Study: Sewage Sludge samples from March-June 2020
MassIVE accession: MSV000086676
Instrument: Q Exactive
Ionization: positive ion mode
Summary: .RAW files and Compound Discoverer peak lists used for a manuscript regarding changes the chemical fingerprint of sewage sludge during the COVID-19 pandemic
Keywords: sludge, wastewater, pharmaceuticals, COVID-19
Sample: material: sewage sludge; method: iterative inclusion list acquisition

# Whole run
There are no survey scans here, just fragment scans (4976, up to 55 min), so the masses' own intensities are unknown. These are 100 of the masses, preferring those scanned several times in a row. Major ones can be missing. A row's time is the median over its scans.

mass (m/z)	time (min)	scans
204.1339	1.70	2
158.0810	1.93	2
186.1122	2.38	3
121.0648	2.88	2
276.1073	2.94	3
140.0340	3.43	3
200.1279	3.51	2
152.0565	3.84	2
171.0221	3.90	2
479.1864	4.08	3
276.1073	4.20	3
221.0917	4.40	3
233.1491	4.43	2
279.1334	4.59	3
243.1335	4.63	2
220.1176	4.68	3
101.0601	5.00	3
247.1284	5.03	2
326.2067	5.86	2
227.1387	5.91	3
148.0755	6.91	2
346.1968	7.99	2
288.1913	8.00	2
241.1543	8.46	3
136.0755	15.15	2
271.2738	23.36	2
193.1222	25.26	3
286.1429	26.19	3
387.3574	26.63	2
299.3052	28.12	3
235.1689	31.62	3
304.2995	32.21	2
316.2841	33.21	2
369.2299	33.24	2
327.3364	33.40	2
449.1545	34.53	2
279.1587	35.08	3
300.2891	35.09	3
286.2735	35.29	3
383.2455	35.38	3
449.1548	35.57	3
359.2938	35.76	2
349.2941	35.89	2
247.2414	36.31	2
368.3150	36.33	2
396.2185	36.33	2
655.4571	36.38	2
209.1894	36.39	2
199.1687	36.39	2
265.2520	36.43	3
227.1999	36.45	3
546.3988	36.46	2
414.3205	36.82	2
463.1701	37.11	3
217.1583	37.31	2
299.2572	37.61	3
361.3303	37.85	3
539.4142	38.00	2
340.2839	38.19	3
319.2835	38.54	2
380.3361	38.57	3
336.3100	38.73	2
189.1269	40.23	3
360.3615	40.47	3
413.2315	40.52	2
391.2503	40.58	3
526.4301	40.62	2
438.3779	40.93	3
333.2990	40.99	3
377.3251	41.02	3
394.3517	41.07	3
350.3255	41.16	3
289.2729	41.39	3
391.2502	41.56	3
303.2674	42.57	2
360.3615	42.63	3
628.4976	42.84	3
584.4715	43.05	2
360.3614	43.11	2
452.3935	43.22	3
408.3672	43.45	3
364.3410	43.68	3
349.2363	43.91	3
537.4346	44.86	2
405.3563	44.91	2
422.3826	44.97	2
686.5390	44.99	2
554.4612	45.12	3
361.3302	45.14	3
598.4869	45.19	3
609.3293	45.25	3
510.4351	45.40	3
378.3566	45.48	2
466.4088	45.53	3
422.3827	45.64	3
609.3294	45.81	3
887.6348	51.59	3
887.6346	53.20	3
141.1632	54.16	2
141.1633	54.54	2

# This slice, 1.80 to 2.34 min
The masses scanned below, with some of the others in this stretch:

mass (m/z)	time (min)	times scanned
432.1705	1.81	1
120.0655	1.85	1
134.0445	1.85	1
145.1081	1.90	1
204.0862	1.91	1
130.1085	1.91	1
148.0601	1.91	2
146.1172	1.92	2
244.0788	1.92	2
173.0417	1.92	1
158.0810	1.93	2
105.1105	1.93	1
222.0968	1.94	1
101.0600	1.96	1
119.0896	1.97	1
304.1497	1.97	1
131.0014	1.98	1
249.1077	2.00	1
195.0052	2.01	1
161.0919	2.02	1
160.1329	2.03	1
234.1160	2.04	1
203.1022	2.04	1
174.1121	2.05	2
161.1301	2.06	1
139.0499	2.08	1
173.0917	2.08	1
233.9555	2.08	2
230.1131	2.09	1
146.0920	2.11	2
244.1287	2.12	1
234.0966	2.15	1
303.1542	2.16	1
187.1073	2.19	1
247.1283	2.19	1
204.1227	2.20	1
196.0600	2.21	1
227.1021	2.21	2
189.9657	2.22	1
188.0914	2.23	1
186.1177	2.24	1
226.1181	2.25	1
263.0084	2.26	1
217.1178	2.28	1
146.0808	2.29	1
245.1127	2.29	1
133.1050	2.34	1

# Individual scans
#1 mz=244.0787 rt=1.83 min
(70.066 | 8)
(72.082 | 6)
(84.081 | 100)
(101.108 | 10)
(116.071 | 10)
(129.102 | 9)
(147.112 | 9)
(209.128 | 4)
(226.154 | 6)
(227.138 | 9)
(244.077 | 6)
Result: The ion is C8H15NNaO6+. Another ion of the same compound would help confirm this.
Peaks: 70.066 = C4H8N+ (C4H7NaO6 lost); 72.082 = C4H10N+ (C4H5NaO6 lost); 84.081 = C5H10N+ (C3H5NaO6 lost); 116.071 = C5H10NO2+ (C3H5NaO4 lost); 244.077 = C8H15NNaO6+ precursor

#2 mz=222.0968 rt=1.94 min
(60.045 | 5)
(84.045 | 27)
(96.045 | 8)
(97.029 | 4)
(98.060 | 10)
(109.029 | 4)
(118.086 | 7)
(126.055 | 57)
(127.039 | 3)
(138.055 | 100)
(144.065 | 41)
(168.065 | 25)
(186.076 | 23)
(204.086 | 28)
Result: [M+H]+, C8H15NO6, CC(O)=NC1C(O)OC(CO)C(O)C1O, N-acetylglucosamine [level 2] Ambiguous: N-Acetyl-D-Mannosamine (CC(=O)NC(C=O)C(O)C(O)C(O)CO) fits too.
Peaks: 60.045 = C2H6NO+ (C6H10O5 lost); 84.045 = C4H6NO+ (C4H10O5 lost); 96.045 = C5H6NO+; 97.029 = C5H5O2+; 98.060 = C5H8NO+ (C3H8O5 lost); 109.029 = C6H5O2+; 126.055 = C6H8NO2+; 127.039 = C6H7O3+; 138.055 = C7H8NO2+; 144.065 = C6H10NO3+ (C2H6O3 lost); 168.065 = C8H10NO3+ (3 H2O lost); 186.076 = C8H12NO4+ (2 H2O lost); 204.086 = C8H14NO5+ (H2O lost)

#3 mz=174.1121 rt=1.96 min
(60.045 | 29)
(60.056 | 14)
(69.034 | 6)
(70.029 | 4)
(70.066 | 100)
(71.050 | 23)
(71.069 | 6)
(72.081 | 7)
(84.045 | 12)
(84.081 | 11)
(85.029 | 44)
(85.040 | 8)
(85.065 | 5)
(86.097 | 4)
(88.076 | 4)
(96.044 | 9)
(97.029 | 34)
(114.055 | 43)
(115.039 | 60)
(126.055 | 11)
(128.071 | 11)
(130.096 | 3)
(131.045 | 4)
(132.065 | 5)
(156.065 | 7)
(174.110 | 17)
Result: Tentative composition C8H16NO3+.
Peaks: 60.045 = C2H6NO+ (C6H10O2 lost); 69.034 = C4H5O+ (C4H11NO2 lost); 70.066 = C4H8N+ (C4H8O3 lost); 71.050 = C4H7O+ (C4H9NO2 lost); 72.081 = C4H10N+ (C4H6O3 lost); 84.045 = C4H6NO+ (C4H10O2 lost); 84.081 = C5H10N+ (C3H6O3 lost); 85.029 = C4H5O2+ (C4H11NO lost); 85.065 = C5H9O+ (C3H7NO2 lost); 88.076 = C4H10NO+ (C4H6O2 lost); 96.044 = C5H6NO+; 97.029 = C5H5O2+; 114.055 = C5H8NO2+ (C3H8O lost); 115.039 = C5H7O3+ (C3H9N lost); 126.055 = C6H8NO2+; 128.071 = C6H10NO2+ (C2H6O lost); 132.065 = C5H10NO3+ (C3H6 lost)

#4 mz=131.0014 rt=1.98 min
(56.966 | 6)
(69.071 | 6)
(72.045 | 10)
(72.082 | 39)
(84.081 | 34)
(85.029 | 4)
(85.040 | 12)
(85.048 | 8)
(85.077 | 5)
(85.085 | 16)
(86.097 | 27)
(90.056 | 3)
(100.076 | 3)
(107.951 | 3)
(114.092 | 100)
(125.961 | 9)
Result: No annotation.

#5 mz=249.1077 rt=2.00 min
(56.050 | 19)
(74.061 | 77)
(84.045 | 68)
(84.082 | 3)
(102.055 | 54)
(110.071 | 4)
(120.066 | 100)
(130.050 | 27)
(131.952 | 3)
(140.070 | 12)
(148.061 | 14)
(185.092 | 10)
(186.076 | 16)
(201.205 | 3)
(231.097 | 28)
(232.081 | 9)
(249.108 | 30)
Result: [M+H]+ of C9H16N2O6, probably gamma-glutamylthreonine, CC(O)C(NC(=O)CCC(N)C(=O)O)C(=O)O.
Candidates for C9H16N2O6 [M+H]+, with the chance of each: gamma-glutamylthreonine, CC(O)C(NC(=O)CCC(N)C(=O)O)C(=O)O: 0.77; none of these: 0.23
Peaks: 56.050 = C3H6N+ (C6H11NO6 lost); 74.061 = C3H8NO+ (C6H9NO5 lost); 84.045 = C4H6NO+ (C5H11NO5 lost); 102.055 = C4H8NO2+ (piece *CCC(N)C(=O)O); 120.066 = C4H10NO3+ (piece *NC(C(=O)O)C(C)O); 130.050 = C5H8NO3+ (piece *C(=O)CCC(N)C(=O)O); 140.070 = C7H10NO2+ (C2H7NO4 lost); 148.061 = C5H10NO4+ (piece *C(=O)NC(C(=O)O)C(C)O); 185.092 = C8H13N2O3+ (CH2O2 + H2O lost); 186.076 = C8H12NO4+ (CH5NO2 lost); 232.081 = C9H14NO6+ (NH3 lost); 249.108 = C9H17N2O6+ precursor

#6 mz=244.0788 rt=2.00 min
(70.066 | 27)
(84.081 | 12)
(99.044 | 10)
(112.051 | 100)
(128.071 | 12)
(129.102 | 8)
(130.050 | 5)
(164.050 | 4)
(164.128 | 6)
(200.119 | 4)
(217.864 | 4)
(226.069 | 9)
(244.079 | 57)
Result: Comes out with scan 2, and the two masses fit one molecule, C8H15NO6, as [M+H]+ there and [M+Na]+ here. So this ion is probably C8H15NNaO6+.

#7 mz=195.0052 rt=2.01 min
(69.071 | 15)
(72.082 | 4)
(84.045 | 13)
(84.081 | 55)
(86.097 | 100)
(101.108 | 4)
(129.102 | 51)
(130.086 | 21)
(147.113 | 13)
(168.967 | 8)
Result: Unassigned.

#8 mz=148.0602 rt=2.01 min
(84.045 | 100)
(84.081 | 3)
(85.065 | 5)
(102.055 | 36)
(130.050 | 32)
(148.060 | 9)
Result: Neutral formula C5H9NO4 ([M+H]+); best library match glutamic acid, SMILES NC(CCC(=O)O)C(=O)O.
Peaks: 84.045 = C4H6NO+ (CH2O2 + H2O lost); 102.055 = C4H8NO2+ (CH2O2 lost); 130.050 = C5H8NO3+ (H2O lost); 148.060 = C5H10NO4+ precursor

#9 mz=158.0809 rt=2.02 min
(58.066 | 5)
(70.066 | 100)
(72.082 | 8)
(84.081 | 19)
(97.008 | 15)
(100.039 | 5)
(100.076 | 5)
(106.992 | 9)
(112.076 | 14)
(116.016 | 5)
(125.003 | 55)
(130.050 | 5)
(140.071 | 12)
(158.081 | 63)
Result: [M+H]+ of C7H11NO3, probably N-acetylproline, CC(=O)N1CCCC1C(=O)O.
Candidates for C7H11NO3 [M+H]+, with the chance of each: N-acetylproline, CC(=O)N1CCCC1C(=O)O: 0.76; 2-acetamidopent-4-enoic acid, C=CCC(NC(C)=O)C(=O)O: 0.03; none of these: 0.21
Peaks: 58.066 = C3H8N+ (C4H4O3 lost); 70.066 = C4H8N+ pyrrolinium (proline/pyrrolidine immonium); 72.082 = C4H10N+ (C3H2O3 lost); 84.081 = C5H10N+ (C2H2O3 lost); 100.039 = C4H6NO2+ (C3H6O lost); 100.076 = C5H10NO+ (C2H2O2 lost); 112.076 = C6H10NO+ (CH2O2 lost); 130.050 = C5H8NO3+ (C2H4 lost); 140.071 = C7H10NO2+ (H2O lost); 158.081 = C7H12NO3+ precursor

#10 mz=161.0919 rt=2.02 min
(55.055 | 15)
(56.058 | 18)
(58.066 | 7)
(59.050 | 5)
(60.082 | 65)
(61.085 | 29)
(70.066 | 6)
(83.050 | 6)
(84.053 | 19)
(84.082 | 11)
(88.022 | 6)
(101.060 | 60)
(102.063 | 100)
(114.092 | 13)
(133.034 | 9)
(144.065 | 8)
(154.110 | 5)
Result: Tentative composition C6H13N2O3+.

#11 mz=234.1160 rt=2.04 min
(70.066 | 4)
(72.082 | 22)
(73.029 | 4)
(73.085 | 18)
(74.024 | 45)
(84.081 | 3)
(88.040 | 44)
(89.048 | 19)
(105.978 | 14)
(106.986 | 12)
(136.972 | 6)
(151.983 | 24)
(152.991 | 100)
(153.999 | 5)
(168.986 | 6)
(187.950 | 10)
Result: Tentative composition C9H17N2O5+. The selected precursor is its M+1 isotope peak.

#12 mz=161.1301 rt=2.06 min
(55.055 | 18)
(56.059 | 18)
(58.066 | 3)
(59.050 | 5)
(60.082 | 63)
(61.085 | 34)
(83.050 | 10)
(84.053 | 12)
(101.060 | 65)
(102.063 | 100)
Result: By mass alone: 101.060 C5H9O2+.

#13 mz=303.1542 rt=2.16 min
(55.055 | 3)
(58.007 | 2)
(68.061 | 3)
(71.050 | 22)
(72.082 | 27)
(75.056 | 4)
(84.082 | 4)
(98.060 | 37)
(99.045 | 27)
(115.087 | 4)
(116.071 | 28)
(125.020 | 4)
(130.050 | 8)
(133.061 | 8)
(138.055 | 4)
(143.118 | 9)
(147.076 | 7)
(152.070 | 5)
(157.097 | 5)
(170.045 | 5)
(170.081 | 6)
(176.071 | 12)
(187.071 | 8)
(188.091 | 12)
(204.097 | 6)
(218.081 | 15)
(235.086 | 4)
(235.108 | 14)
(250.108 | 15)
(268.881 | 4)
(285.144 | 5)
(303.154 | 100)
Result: The ion is C13H23N2O6+.
Candidates for C13H22N2O6 [M+H]+, with the chance of each: Mycosporine glutaminol, COC1=C(NC(CO)CCC(N)=O)CC(O)(CO)CC1=O: 0.18; none of these: 0.82
Peaks: 55.055 = C4H7+; 71.050 = C4H7O+; 72.082 = C4H10N+; 75.056 = C2H7N2O+; 84.082 = C5H10N+; 98.060 = C5H8NO+; 99.045 = C5H7O2+; 115.087 = C5H11N2O+ (C8H12O5 lost); 116.071 = C5H10NO2+ (C8H13NO4 lost); 130.050 = C5H8NO3+ (C8H15NO3 lost); 133.061 = C4H9N2O3+ (C9H14O3 lost); 138.055 = C7H8NO2+ (C6H15NO4 lost); 143.118 = C7H15N2O+ (C6H8O5 lost); 147.076 = C5H11N2O3+ (C8H12O3 lost); 157.097 = C7H13N2O2+ (C6H10O4 lost); 170.045 = C7H8NO4+ (C6H15NO2 lost); 170.081 = C8H12NO3+ (C5H11NO3 lost); 176.071 = C10H10NO2+; 187.071 = C7H11N2O4+ (C6H12O2 lost); 235.108 = C12H15N2O3+; 250.108 = C13H16NO4+ (2 H2O + NH3 lost); 303.154 = C13H23N2O6+ precursor

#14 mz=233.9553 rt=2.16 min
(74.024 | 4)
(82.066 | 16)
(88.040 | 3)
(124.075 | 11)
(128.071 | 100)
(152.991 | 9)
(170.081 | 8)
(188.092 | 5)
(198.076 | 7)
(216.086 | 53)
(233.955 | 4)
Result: Tentative composition C3H8NO5S3+. A better scan would help confirm this. Much of the strong signal is not assigned to this ion.

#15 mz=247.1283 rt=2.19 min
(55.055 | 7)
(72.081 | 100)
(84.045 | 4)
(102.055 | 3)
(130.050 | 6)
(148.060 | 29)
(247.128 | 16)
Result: Putatively Val-Glu (C10H18N2O5, [M+H]+): CC(C)C(N)C(=O)NC(CCC(=O)O)C(=O)O.
Peaks: 55.055 = C4H7+ (C6H12N2O5 lost); 72.081 = C4H10N+ valine immonium; 84.045 = C4H6NO+ (C6H13NO4 lost); 102.055 = C4H8NO2+ (C6H11NO3 lost); 130.050 = C5H8NO3+ (C5H11NO2 lost); 148.060 = C5H10NO4+ (piece *NC(CCC(=O)O)C(=O)O); 247.128 = C10H19N2O5+ precursor

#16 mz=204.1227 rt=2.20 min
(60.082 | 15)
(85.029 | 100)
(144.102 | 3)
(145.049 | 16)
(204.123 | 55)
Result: The ion is C9H18NO4+. Class: Carboxylic acids and derivatives.
Peaks: 60.082 = C3H10N+ (C6H8O4 lost); 85.029 = C4H5O2+ (C5H13NO2 lost); 145.049 = C6H9O4+ (C3H9N lost); 204.123 = C9H18NO4+ precursor

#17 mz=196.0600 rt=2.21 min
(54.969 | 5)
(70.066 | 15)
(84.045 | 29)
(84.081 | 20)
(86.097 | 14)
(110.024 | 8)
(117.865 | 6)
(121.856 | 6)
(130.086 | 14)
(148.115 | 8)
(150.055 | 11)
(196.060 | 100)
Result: The ion is C9H10NO4+. May be an in-source fragment.

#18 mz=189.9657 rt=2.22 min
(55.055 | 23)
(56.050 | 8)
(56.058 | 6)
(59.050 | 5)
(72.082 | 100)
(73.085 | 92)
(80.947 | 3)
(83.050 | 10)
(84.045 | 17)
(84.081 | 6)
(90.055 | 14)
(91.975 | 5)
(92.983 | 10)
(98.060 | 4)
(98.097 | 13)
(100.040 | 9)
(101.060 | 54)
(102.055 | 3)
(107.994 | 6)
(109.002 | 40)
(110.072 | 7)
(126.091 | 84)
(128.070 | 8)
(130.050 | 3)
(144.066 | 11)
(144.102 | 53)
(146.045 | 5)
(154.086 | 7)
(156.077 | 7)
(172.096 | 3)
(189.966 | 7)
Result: No annotation.

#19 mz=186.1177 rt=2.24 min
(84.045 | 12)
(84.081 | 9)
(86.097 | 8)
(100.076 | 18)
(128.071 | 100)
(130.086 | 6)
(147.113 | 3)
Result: No confident match or formula.

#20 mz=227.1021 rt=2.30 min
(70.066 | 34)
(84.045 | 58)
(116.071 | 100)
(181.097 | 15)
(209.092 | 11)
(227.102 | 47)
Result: [M+H]+, C10H14N2O4, O=C1CCC(C(=O)N2CCCC2C(=O)O)N1, PyroGlu-Pro [level 2].
Peaks: 70.066 = C4H8N+ pyrrolinium (proline/pyrrolidine immonium); 84.045 = C4H6NO+ (piece *C1CCC(=O)N1); 116.071 = C5H10NO2+ (C5H5NO2 lost); 181.097 = C9H13N2O2+ (CH2O2 lost); 209.092 = C10H13N2O3+ (H2O lost); 227.102 = C10H15N2O4+ precursor

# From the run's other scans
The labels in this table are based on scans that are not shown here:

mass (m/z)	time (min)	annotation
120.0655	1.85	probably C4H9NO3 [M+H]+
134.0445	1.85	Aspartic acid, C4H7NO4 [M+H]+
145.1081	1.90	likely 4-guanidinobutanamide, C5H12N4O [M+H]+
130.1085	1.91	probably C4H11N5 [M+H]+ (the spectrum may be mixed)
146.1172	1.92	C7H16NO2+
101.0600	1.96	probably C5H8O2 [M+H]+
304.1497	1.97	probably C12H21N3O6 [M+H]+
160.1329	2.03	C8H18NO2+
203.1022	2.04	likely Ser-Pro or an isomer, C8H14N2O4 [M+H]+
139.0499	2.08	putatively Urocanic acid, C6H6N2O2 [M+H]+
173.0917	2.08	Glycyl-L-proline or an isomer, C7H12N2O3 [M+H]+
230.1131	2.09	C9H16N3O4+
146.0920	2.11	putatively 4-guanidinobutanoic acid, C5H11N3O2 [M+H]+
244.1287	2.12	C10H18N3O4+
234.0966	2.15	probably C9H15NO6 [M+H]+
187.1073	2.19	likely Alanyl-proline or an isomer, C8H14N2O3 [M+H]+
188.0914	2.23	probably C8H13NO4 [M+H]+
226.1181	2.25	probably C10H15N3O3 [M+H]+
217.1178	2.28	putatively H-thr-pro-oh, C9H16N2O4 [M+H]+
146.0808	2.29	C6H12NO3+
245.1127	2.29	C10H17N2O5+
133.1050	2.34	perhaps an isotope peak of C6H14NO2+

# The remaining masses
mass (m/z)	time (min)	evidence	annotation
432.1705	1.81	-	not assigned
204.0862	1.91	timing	probably [M+H-H2O]+ of the molecule that gives 222.0968 (putatively N-acetylglucosamine or an isomer)
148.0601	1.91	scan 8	putatively glutamic acid, C5H9NO4 [M+H]+
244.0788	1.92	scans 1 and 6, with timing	probably [M+Na]+ of the molecule that gives 222.0968 (putatively N-acetylglucosamine or an isomer)
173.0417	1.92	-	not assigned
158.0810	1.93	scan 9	likely N-acetylproline, C7H11NO3 [M+H]+
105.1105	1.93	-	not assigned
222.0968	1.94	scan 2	putatively N-acetylglucosamine or an isomer, C8H15NO6 [M+H]+
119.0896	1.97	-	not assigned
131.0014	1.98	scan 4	not assigned
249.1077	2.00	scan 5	likely gamma-glutamylthreonine, C9H16N2O6 [M+H]+
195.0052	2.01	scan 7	not assigned
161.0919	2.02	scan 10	tentatively C6H13N2O3+
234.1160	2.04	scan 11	perhaps an isotope peak of C9H17N2O5+
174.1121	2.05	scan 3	tentatively C8H16NO3+
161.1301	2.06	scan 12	not assigned
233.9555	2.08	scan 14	tentatively C3H8NO5S3+ (the spectrum may be mixed)
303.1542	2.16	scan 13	C13H23N2O6+
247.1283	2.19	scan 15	putatively Val-Glu, C10H18N2O5 [M+H]+
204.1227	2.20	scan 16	C9H18NO4+
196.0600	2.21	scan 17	probably C9H10NO4+
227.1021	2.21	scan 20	putatively PyroGlu-Pro, C10H14N2O4 [M+H]+
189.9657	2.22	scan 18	not assigned
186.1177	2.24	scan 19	not assigned
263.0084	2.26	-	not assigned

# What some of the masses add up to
- At 1.94 min, 3 masses probably come from one molecule, putatively N-acetylglucosamine or an isomer (C8H15NO6): 222.0968 [M+H]+, 244.0788 [M+Na]+ and 204.0862 [M+H-H2O]+.